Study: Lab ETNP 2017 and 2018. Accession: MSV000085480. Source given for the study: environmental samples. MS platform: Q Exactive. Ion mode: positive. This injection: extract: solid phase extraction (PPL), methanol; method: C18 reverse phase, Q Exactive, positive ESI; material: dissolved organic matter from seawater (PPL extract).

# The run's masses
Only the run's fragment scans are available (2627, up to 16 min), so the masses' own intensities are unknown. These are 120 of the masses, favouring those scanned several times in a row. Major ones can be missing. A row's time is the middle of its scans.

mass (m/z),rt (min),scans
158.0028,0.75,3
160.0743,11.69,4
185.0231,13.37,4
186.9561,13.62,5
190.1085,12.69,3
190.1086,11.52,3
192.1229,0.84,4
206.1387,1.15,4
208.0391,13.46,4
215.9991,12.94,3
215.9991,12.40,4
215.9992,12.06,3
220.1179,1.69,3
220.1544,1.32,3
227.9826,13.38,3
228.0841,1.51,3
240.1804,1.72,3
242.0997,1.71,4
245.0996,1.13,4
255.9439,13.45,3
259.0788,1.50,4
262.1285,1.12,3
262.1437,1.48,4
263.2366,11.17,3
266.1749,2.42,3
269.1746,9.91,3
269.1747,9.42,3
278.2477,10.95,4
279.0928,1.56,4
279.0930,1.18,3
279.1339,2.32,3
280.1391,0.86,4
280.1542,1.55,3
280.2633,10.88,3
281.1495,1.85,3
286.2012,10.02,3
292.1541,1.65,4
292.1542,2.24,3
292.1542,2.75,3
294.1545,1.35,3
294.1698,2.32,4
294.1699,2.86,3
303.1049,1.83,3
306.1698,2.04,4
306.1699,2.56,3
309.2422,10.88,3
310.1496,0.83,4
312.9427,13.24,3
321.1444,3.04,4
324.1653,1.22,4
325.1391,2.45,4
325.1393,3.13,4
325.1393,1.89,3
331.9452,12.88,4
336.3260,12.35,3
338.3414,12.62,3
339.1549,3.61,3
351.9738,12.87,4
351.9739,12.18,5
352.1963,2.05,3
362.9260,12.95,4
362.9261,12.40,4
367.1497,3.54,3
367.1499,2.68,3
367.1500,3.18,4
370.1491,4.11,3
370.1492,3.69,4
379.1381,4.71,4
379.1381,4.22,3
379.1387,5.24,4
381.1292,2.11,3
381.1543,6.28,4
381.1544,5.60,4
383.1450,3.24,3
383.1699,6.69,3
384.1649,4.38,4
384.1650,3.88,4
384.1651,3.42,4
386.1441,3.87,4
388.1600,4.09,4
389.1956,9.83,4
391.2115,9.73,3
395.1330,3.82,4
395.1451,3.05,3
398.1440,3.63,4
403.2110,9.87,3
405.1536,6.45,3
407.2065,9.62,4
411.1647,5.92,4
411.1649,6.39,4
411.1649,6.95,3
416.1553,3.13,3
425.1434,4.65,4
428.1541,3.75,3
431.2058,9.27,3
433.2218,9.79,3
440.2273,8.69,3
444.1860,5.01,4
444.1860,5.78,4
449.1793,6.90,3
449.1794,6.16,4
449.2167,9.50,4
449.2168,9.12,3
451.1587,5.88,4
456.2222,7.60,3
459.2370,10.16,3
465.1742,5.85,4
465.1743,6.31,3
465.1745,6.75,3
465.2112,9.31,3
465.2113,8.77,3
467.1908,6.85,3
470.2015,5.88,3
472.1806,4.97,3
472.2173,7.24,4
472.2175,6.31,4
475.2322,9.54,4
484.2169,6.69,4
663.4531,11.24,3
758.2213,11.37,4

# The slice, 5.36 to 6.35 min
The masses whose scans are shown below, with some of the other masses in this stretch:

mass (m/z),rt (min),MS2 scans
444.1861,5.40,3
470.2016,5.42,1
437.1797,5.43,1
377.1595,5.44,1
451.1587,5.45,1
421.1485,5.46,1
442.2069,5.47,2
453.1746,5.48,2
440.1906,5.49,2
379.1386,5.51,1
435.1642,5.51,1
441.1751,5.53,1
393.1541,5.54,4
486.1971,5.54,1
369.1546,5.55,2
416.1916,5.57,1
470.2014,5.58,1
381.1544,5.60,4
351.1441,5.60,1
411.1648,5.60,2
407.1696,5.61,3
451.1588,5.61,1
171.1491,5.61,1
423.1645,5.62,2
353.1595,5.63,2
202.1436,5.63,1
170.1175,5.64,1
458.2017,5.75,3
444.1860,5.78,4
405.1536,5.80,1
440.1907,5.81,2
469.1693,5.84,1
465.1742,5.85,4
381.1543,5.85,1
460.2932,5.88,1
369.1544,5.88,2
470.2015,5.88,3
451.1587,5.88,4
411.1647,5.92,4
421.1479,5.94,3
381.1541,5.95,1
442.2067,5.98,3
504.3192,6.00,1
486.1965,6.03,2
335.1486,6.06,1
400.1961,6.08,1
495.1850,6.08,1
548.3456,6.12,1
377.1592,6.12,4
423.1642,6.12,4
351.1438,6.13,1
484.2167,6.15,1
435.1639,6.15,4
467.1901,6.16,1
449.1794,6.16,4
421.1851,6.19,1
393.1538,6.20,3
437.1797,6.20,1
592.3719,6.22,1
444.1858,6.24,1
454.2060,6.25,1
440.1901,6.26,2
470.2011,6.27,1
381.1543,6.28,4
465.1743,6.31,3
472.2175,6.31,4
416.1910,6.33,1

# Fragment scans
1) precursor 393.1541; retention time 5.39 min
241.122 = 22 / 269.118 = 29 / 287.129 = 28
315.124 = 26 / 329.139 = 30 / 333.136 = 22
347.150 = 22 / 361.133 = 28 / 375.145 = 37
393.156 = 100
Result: C20H25O8+; most likely C20H24O8 as [M+H]+. No structure assigned. (p = 0.91).
Fragment ions: 241.122: C16H17O2+ (loss of C4H8O6); 269.118: C17H17O3+ (loss of C3H8O5); 315.124: C18H19O5+ (loss of C2H6O3); 329.139: C19H21O5+ (loss of CH2O2 + H2O); 393.156: C20H25O8+ (precursor)

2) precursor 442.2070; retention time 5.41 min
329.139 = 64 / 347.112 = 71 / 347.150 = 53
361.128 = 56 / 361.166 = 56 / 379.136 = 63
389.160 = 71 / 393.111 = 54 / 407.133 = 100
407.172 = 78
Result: C21H32NO9+; most likely C21H28O9 as [M+NH4]+. No structure assigned. (p = 0.96).
Fragment ions: 329.139: C19H21O5+; 347.112: C18H19O7+; 347.150: C19H23O6+; 361.128: C19H21O7+; 361.166: C20H25O6+; 389.160: C21H25O7+ (loss of 2 H2O + NH3)

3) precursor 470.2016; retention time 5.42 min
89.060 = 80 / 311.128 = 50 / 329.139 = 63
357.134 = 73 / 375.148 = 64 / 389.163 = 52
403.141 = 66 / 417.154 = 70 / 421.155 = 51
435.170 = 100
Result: Composition C22H32NO10+; not identified further.

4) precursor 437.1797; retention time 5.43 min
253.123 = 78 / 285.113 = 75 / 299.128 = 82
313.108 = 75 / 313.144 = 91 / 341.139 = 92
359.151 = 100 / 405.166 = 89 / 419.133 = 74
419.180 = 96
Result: C22H29O9+; most likely C22H28O9 as [M+H]+. No structure assigned. (p = 0.92).
Fragment ions: 253.123: C17H17O2+ (loss of C5H12O7); 285.113: C17H17O4+ (loss of C5H12O5); 299.128: C18H19O4+ (loss of C4H10O5); 313.144: C19H21O4+ (loss of C3H8O5); 341.139: C20H21O5+

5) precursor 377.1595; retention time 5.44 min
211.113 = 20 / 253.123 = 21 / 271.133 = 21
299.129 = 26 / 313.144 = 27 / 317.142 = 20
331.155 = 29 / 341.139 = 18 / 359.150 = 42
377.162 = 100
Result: Neutral losses: H2O to 359.150, 2 H2O to 341.139, CH2O2 to 331.155, CH2O2 + H2O to 313.144. Candidate ion formulas, none certain: C17H27N2NaO4P+ 0.33. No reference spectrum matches.

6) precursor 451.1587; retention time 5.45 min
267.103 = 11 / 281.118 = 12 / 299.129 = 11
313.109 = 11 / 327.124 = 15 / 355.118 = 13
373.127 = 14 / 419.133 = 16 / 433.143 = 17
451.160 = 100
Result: Likely metal adduct ion. (p = 0.66)

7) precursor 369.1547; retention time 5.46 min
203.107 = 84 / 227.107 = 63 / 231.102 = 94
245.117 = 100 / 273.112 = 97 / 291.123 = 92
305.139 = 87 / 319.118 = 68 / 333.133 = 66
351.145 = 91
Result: C18H25O8+; most likely C18H24O8 as [M+H]+. No structure assigned. (p = 0.89).
Fragment ions: 203.107: C13H15O2+ (loss of C5H10O6); 227.107: C15H15O2+; 231.102: C14H15O3+ (loss of C4H10O5); 245.117: C15H17O3+ (loss of C3H8O5); 273.112: C16H17O4+; 291.123: C16H19O5+ (loss of C2H6O3); 305.139: C17H21O5+ (loss of CH2O2 + H2O); 319.118: C17H19O6+; 333.133: C18H21O6+ (loss of 2 H2O)

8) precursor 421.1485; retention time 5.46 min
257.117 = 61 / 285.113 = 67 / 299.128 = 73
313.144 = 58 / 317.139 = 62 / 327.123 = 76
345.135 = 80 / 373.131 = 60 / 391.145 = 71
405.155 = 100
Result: Likely calcium adduct ion: CaC15H29N2O9+. (p = 0.60)

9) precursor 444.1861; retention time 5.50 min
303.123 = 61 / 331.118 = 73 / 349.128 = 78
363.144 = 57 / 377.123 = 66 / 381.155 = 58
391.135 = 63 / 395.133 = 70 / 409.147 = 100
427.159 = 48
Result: C20H30NO10+; most likely C20H26O10 as [M+NH4]+. No structure assigned. (p = 0.96).
Fragment ions: 303.123: C17H19O5+; 331.118: C18H19O6+; 349.128: C18H21O7+; 363.144: C19H23O7+; 377.123: C19H21O8+; 381.155: C19H25O8+ (loss of CH5NO2); 395.133: C19H23O9+; 427.159: C20H27O10+ (loss of NH3)

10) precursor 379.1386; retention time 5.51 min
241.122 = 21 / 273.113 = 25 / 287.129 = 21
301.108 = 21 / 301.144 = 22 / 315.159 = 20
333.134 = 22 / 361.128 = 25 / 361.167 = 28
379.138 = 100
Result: Ion formula probably C19H23O8+. (p = 0.89).
Fragment ions: 241.122: C16H17O2+ (loss of C3H6O6); 273.113: C16H17O4+ (loss of C3H6O4); 287.129: C17H19O4+ (loss of C2H4O4); 301.108: C17H17O5+ (loss of C2H6O3); 301.144: C18H21O4+ (loss of CH2O4); 333.134: C18H21O6+ (loss of CH2O2); 361.128: C19H21O7+ (loss of H2O); 379.138: C19H23O8+ (precursor)

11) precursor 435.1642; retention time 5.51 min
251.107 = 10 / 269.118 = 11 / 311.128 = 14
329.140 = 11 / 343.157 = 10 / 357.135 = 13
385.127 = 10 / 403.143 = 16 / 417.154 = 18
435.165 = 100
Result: Likely metal adduct ion. (p = 0.58)

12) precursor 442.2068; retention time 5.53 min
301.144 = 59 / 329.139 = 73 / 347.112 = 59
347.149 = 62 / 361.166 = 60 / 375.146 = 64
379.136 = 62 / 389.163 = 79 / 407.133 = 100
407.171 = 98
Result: C21H32NO9+; most likely C21H28O9 as [M+NH4]+. No structure assigned.

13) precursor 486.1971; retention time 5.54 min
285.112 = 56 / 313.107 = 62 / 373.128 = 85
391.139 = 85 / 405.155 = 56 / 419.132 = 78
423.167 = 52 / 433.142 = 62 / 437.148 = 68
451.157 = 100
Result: C22H32NO11+; most likely C22H28O11 as [M+NH4]+. No structure assigned.

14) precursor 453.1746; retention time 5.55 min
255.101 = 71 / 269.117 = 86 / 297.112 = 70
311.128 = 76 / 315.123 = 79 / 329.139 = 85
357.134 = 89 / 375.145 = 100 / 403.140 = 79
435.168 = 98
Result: C22H29O10+; most likely C22H28O10 as [M+H]+. No structure assigned. (p = 0.82).
Fragment ions: 255.101: C16H15O3+ (loss of C6H14O7); 269.117: C17H17O3+ (loss of C5H12O7); 311.128: C19H19O4+; 315.123: C18H19O5+ (loss of C4H10O5); 329.139: C19H21O5+ (loss of C3H8O5); 357.134: C20H21O6+; 375.145: C20H23O7+ (loss of C2H6O3); 403.140: C21H23O8+

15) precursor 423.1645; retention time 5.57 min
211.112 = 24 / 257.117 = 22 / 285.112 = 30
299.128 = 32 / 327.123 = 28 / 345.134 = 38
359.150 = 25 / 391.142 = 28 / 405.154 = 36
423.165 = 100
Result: C21H27O9+; most likely C21H26O9 as [M+H]+. No structure assigned. (p = 0.89).
Fragment ions: 211.112: C15H15O+; 257.117: C16H17O3+ (loss of C5H10O6); 285.112: C17H17O4+ (loss of C4H10O5); 299.128: C18H19O4+ (loss of C3H8O5); 327.123: C19H19O5+; 345.134: C19H21O6+ (loss of C2H6O3); 359.150: C20H23O6+ (loss of CH2O2 + H2O); 405.154: C21H25O8+ (loss of H2O); 423.165: C21H27O9+ (precursor)

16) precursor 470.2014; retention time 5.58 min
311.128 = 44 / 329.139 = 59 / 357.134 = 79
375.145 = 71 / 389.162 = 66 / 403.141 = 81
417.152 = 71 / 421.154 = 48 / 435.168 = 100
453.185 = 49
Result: C22H32NO10+; most likely C22H28O10 as [M+NH4]+. No structure assigned.

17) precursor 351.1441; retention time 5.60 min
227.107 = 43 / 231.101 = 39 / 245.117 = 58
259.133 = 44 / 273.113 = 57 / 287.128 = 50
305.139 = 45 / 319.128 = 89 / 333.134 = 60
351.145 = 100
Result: C18H23O7+; most likely C18H22O7 as [M+H]+. No structure assigned. (p = 0.89).
Fragment ions: 227.107: C15H15O2+ (loss of C3H8O5); 231.101: C14H15O3+ (loss of C4H8O4); 245.117: C15H17O3+ (loss of C3H6O4); 259.133: C16H19O3+ (loss of C2H4O4); 273.113: C16H17O4+ (loss of C2H6O3); 287.128: C17H19O4+ (loss of CH2O2 + H2O); 305.139: C17H21O5+ (loss of CH2O2); 333.134: C18H21O6+ (loss of H2O); 351.145: C18H23O7+ (precursor)

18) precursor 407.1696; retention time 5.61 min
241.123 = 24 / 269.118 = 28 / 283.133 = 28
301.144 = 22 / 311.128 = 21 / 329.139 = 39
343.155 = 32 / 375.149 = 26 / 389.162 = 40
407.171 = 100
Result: C21H27O8+; most likely C21H26O8 as [M+H]+. No structure assigned. (p = 0.94).
Fragment ions: 241.123: C16H17O2+ (loss of C5H10O6); 269.118: C17H17O3+ (loss of C4H10O5); 283.133: C18H19O3+ (loss of C3H8O5); 301.144: C18H21O4+ (loss of C3H6O4); 311.128: C19H19O4+; 343.155: C20H23O5+ (loss of CH2O2 + H2O); 407.171: C21H27O8+ (precursor)

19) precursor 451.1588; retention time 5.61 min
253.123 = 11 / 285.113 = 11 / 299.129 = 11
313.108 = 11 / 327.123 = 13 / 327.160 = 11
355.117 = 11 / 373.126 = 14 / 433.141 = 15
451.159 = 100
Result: Comes out with scan 13, and the two masses fit one molecule, C22H28O11, as [M+NH4]+ there and [M+H-H2O]+ here. So this ion is probably C22H27O10+.
Fragment ions: 253.123: C17H17O2+ (loss of C5H10O8); 285.113: C17H17O4+ (loss of C5H10O6); 299.129: C18H19O4+ (loss of C4H8O6); 313.108: C18H17O5+ (loss of C4H10O5); 327.123: C19H19O5+ (loss of C3H8O5); 355.117: C20H19O6+; 451.159: C22H27O10+ (precursor)

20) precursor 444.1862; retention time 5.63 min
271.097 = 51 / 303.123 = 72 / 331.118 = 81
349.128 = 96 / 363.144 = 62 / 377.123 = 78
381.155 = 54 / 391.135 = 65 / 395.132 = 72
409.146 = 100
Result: C20H30NO10+; most likely C20H26O10 as [M+NH4]+. No structure assigned. (p = 0.97).
Fragment ions: 303.123: C17H19O5+; 331.118: C18H19O6+; 349.128: C18H21O7+; 363.144: C19H23O7+; 377.123: C19H21O8+; 381.155: C19H25O8+ (loss of CH5NO2)

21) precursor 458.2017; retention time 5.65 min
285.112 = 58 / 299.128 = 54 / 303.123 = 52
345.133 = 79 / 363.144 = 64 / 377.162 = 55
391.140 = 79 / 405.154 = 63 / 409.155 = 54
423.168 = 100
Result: Composition C21H32NO10+; not identified further. (p = 1.00).
Fragment ions: 299.128: C18H19O4+; 345.133: C19H21O6+; 363.144: C19H23O7+; 391.140: C20H23O8+; 405.154: C21H25O8+ (loss of 2 H2O + NH3)

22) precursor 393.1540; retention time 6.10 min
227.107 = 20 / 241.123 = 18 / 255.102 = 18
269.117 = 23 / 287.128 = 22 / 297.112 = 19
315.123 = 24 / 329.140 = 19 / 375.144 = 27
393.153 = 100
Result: Composition C20H25O8+; not identified further. (p = 1.00).
Fragment ions: 227.107: C15H15O2+ (loss of C5H10O6); 241.123: C16H17O2+ (loss of C4H8O6); 255.102: C16H15O3+ (loss of C4H10O5); 269.117: C17H17O3+ (loss of C3H8O5); 287.128: C17H19O4+ (loss of C3H6O4); 297.112: C18H17O4+; 315.123: C18H19O5+ (loss of C2H6O3); 375.144: C20H23O7+ (loss of H2O); 393.153: C20H25O8+ (precursor)

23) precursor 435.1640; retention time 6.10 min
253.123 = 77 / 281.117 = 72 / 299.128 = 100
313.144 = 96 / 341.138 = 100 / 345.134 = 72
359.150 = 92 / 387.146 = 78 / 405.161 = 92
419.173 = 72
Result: Likely metal adduct ion. (p = 0.59)

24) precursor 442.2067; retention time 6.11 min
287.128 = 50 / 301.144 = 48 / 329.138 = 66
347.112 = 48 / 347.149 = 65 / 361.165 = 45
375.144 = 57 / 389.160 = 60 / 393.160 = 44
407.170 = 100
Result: C21H32NO9+; most likely C21H28O9 as [M+NH4]+. No structure assigned. (p = 0.96).
Fragment ions: 301.144: C18H21O4+; 329.138: C19H21O5+; 347.112: C18H19O7+; 347.149: C19H23O6+; 361.165: C20H25O6+; 375.144: C20H23O7+; 389.160: C21H25O7+ (loss of 2 H2O + NH3); 407.170: C21H27O8+ (loss of H2O + NH3)

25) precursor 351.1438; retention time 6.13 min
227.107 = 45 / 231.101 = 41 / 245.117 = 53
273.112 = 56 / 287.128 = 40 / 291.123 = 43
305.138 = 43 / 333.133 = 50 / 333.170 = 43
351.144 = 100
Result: Composition C18H23O7+; not identified further. (p = 0.99).
Fragment ions: 227.107: C15H15O2+ (loss of C3H8O5); 231.101: C14H15O3+ (loss of C4H8O4); 245.117: C15H17O3+ (loss of C3H6O4); 273.112: C16H17O4+ (loss of C2H6O3); 287.128: C17H19O4+ (loss of CH2O2 + H2O); 291.123: C16H19O5+ (loss of C2H4O2); 305.138: C17H21O5+ (loss of CH2O2); 333.133: C18H21O6+ (loss of H2O); 351.144: C18H23O7+ (precursor)

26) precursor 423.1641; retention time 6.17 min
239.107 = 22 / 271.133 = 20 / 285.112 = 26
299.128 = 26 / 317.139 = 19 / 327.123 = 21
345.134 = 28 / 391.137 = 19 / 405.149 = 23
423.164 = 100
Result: Composition C21H27O9+; not identified further. (p = 1.00).
Fragment ions: 239.107: C16H15O2+ (loss of C5H12O7); 271.133: C17H19O3+ (loss of C4H8O6); 285.112: C17H17O4+ (loss of C4H10O5); 299.128: C18H19O4+ (loss of C3H8O5); 317.139: C18H21O5+ (loss of C3H6O4); 327.123: C19H19O5+; 345.134: C19H21O6+ (loss of C2H6O3); 423.164: C21H27O9+ (precursor)

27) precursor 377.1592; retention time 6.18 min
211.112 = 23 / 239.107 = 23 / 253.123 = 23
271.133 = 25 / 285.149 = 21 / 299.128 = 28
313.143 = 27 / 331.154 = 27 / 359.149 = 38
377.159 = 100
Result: Composition C20H25O7+; not identified further. (p = 1.00).
Fragment ions: 211.112: C15H15O+ (loss of C5H10O6); 239.107: C16H15O2+ (loss of C4H10O5); 253.123: C17H17O2+ (loss of C3H8O5); 271.133: C17H19O3+ (loss of C3H6O4); 285.149: C18H21O3+ (loss of C2H4O4); 299.128: C18H19O4+ (loss of C2H6O3); 313.143: C19H21O4+ (loss of CH2O2 + H2O); 331.154: C19H23O5+ (loss of CH2O2); 359.149: C20H23O6+ (loss of H2O); 377.159: C20H25O7+ (precursor)

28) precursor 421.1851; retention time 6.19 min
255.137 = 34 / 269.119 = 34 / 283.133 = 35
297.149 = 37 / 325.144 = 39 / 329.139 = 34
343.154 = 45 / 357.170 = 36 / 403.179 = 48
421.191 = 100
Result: C22H29O8+; most likely C22H28O8 as [M+H]+. No structure assigned. (p = 0.91).
Fragment ions: 255.137: C17H19O2+ (loss of C5H10O6); 283.133: C18H19O3+ (loss of C4H10O5); 297.149: C19H21O3+ (loss of C3H8O5); 325.144: C20H21O4+; 329.139: C19H21O5+ (loss of C3H8O3); 343.154: C20H23O5+ (loss of C2H6O3); 357.170: C21H25O5+ (loss of CH2O2 + H2O)

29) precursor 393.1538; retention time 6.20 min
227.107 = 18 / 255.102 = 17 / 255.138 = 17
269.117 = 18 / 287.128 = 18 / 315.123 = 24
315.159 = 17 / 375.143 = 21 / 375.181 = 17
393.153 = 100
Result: Composition C20H25O8+; not identified further. (p = 1.00).
Fragment ions: 227.107: C15H15O2+ (loss of C5H10O6); 255.102: C16H15O3+ (loss of C4H10O5); 255.138: C17H19O2+ (loss of C3H6O6); 269.117: C17H17O3+ (loss of C3H8O5); 287.128: C17H19O4+ (loss of C3H6O4); 315.123: C18H19O5+ (loss of C2H6O3); 315.159: C19H23O4+ (loss of CH2O4); 375.143: C20H23O7+ (loss of H2O); 393.153: C20H25O8+ (precursor)

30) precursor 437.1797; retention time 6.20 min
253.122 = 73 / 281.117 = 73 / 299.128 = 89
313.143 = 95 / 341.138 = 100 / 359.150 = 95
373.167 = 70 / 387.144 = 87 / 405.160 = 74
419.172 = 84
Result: C22H29O9+; most likely C22H28O9 as [M+H]+. No structure assigned. (p = 0.94).
Fragment ions: 253.122: C17H17O2+ (loss of C5H12O7); 299.128: C18H19O4+ (loss of C4H10O5); 313.143: C19H21O4+ (loss of C3H8O5); 341.138: C20H21O5+; 359.150: C20H23O6+ (loss of C2H6O3); 387.144: C21H23O7+

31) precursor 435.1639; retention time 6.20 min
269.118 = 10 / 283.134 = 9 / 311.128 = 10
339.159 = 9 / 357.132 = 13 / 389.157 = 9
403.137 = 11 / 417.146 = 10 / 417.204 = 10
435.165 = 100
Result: Likely metal adduct ion. (p = 0.58)

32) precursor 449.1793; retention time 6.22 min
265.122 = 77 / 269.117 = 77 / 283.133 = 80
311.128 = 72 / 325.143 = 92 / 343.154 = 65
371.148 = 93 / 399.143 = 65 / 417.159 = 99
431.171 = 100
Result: Likely metal adduct ion. (p = 0.62)

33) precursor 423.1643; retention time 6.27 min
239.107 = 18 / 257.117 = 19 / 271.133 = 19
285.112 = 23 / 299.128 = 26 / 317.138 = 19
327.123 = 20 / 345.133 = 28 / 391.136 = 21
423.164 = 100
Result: Composition C21H27O9+; not identified further. (p = 1.00).
Fragment ions: 239.107: C16H15O2+ (loss of C5H12O7); 257.117: C16H17O3+ (loss of C5H10O6); 271.133: C17H19O3+ (loss of C4H8O6); 285.112: C17H17O4+ (loss of C4H10O5); 299.128: C18H19O4+ (loss of C3H8O5); 317.138: C18H21O5+ (loss of C3H6O4); 327.123: C19H19O5+; 345.133: C19H21O6+ (loss of C2H6O3); 423.164: C21H27O9+ (precursor)

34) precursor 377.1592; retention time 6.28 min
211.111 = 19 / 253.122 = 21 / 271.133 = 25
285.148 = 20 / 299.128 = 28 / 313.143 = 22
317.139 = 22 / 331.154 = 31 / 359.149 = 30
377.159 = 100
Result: Composition C20H25O7+; not identified further. (p = 1.00).
Fragment ions: 211.111: C15H15O+ (loss of C5H10O6); 253.122: C17H17O2+ (loss of C3H8O5); 271.133: C17H19O3+ (loss of C3H6O4); 285.148: C18H21O3+ (loss of C2H4O4); 299.128: C18H19O4+ (loss of C2H6O3); 313.143: C19H21O4+ (loss of CH2O2 + H2O); 317.139: C18H21O5+ (loss of C2H4O2); 331.154: C19H23O5+ (loss of CH2O2); 359.149: C20H23O6+ (loss of H2O); 377.159: C20H25O7+ (precursor)

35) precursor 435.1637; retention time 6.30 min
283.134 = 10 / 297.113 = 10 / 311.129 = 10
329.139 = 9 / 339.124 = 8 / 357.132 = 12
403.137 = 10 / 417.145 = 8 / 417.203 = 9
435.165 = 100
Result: Likely metal adduct ion. (p = 0.58)

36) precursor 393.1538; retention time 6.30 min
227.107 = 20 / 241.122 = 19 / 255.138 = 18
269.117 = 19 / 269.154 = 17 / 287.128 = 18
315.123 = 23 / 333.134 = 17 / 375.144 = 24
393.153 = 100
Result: Composition C20H25O8+; not identified further. (p = 1.00).
Fragment ions: 227.107: C15H15O2+ (loss of C5H10O6); 241.122: C16H17O2+ (loss of C4H8O6); 255.138: C17H19O2+ (loss of C3H6O6); 269.117: C17H17O3+ (loss of C3H8O5); 269.154: C18H21O2+ (loss of C2H4O6); 287.128: C17H19O4+ (loss of C3H6O4); 315.123: C18H19O5+ (loss of C2H6O3); 333.134: C18H21O6+ (loss of C2H4O2); 375.144: C20H23O7+ (loss of H2O); 393.153: C20H25O8+ (precursor)

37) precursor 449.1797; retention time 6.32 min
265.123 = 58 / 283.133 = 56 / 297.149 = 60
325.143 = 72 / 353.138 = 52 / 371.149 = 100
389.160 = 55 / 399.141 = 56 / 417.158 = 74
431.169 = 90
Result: Likely metal adduct ion. (p = 0.62)

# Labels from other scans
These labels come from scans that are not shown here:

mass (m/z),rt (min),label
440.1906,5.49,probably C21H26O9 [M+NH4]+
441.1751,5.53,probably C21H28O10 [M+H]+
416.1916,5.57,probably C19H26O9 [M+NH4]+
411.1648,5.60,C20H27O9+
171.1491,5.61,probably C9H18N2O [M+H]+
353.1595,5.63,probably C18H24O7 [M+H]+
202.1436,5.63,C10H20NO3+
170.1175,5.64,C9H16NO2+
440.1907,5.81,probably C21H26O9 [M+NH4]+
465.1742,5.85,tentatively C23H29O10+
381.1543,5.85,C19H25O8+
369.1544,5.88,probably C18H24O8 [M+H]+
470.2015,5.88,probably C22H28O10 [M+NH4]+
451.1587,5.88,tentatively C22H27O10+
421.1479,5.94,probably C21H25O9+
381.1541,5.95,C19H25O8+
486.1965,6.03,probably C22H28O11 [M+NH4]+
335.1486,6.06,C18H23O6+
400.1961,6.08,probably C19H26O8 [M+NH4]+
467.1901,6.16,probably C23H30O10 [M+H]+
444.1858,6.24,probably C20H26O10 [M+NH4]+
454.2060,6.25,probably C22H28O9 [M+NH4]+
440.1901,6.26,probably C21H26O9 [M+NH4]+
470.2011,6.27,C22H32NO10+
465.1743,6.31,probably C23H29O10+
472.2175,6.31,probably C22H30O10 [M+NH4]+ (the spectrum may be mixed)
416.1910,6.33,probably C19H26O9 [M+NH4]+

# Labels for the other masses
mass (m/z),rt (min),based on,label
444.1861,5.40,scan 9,probably C20H26O10 [M+NH4]+
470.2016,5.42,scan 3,probably C22H32NO10+
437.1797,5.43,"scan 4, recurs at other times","probably C22H28O9 [M+H]+ (perhaps background, or a peak's tail)"
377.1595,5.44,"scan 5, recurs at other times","unknown (perhaps background, or a peak's tail)"
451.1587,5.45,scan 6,probably a metal adduct ion
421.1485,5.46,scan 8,probably a calcium adduct ion
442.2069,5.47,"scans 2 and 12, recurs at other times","probably C21H28O9 [M+NH4]+ (perhaps background, or a peak's tail)"
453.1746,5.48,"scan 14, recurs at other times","probably C22H28O10 [M+H]+ (perhaps background, or a peak's tail)"
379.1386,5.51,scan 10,tentatively C19H23O8+
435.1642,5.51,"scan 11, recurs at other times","probably a metal adduct ion (perhaps background, or a peak's tail)"
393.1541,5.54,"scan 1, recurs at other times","probably C20H24O8 [M+H]+ (perhaps background, or a peak's tail)"
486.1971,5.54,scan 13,probably C22H28O11 [M+NH4]+
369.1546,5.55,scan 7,probably C18H24O8 [M+H]+
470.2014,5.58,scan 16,probably C22H28O10 [M+NH4]+
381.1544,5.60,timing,probably [M+H-H2O]+ of the molecule that gives 416.1916 (C19H26O9)
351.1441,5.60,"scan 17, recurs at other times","probably C18H22O7 [M+H]+ (perhaps background, or a peak's tail)"
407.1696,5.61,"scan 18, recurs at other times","probably C21H26O8 [M+H]+ (perhaps background, or a peak's tail)"
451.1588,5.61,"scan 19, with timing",probably [M+H-H2O]+ of the molecule that gives 486.1971 (C22H28O11)
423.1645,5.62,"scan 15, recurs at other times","probably C21H26O9 [M+H]+ (perhaps background, or a peak's tail)"
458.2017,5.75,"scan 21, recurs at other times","C21H32NO10+ (perhaps background, or a peak's tail)"
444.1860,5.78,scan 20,probably C20H26O10 [M+NH4]+
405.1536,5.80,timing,probably [M+H-H2O]+ of the molecule that gives 440.1907 (C21H26O9)
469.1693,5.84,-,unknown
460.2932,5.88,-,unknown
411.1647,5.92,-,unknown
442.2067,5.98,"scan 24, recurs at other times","probably C21H28O9 [M+NH4]+ (perhaps background, or a peak's tail)"
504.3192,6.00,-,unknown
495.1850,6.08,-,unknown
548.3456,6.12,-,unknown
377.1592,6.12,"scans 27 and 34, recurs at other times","C20H25O7+ (perhaps background, or a peak's tail)"
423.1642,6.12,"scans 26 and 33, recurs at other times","C21H27O9+ (perhaps background, or a peak's tail)"
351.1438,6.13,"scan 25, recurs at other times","C18H23O7+ (perhaps background, or a peak's tail)"
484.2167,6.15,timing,probably [M+NH4]+ of the molecule that gives 467.1901 (C23H30O10)
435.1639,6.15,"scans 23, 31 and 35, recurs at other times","probably a metal adduct ion (perhaps background, or a peak's tail)"
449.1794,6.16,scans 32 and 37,probably a metal adduct ion
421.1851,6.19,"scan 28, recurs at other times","probably C22H28O8 [M+H]+ (perhaps background, or a peak's tail)"
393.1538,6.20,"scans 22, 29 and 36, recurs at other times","C20H25O8+ (perhaps background, or a peak's tail)"
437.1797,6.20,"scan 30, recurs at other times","probably C22H28O9 [M+H]+ (perhaps background, or a peak's tail)"
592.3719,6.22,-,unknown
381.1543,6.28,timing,probably [M+H-H2O]+ of the molecule that gives 416.1910 (C19H26O9)

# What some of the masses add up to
- At 5.54 min, 2 masses probably come from one molecule, C22H28O11: 486.1971 [M+NH4]+ and 451.1588 [M+H-H2O]+.
- At 5.57 min, 2 masses probably come from one molecule, C19H26O9: 416.1916 [M+NH4]+ and 381.1544 [M+H-H2O]+.
- At 5.81 min, 2 masses probably come from one molecule, C21H26O9: 440.1907 [M+NH4]+ and 405.1536 [M+H-H2O]+.
- At 6.16 min, 2 masses probably come from one molecule, C23H30O10: 467.1901 [M+H]+ and 484.2167 [M+NH4]+.
- At 6.33 min, 2 masses probably come from one molecule, C19H26O9: 416.1910 [M+NH4]+ and 381.1543 [M+H-H2O]+.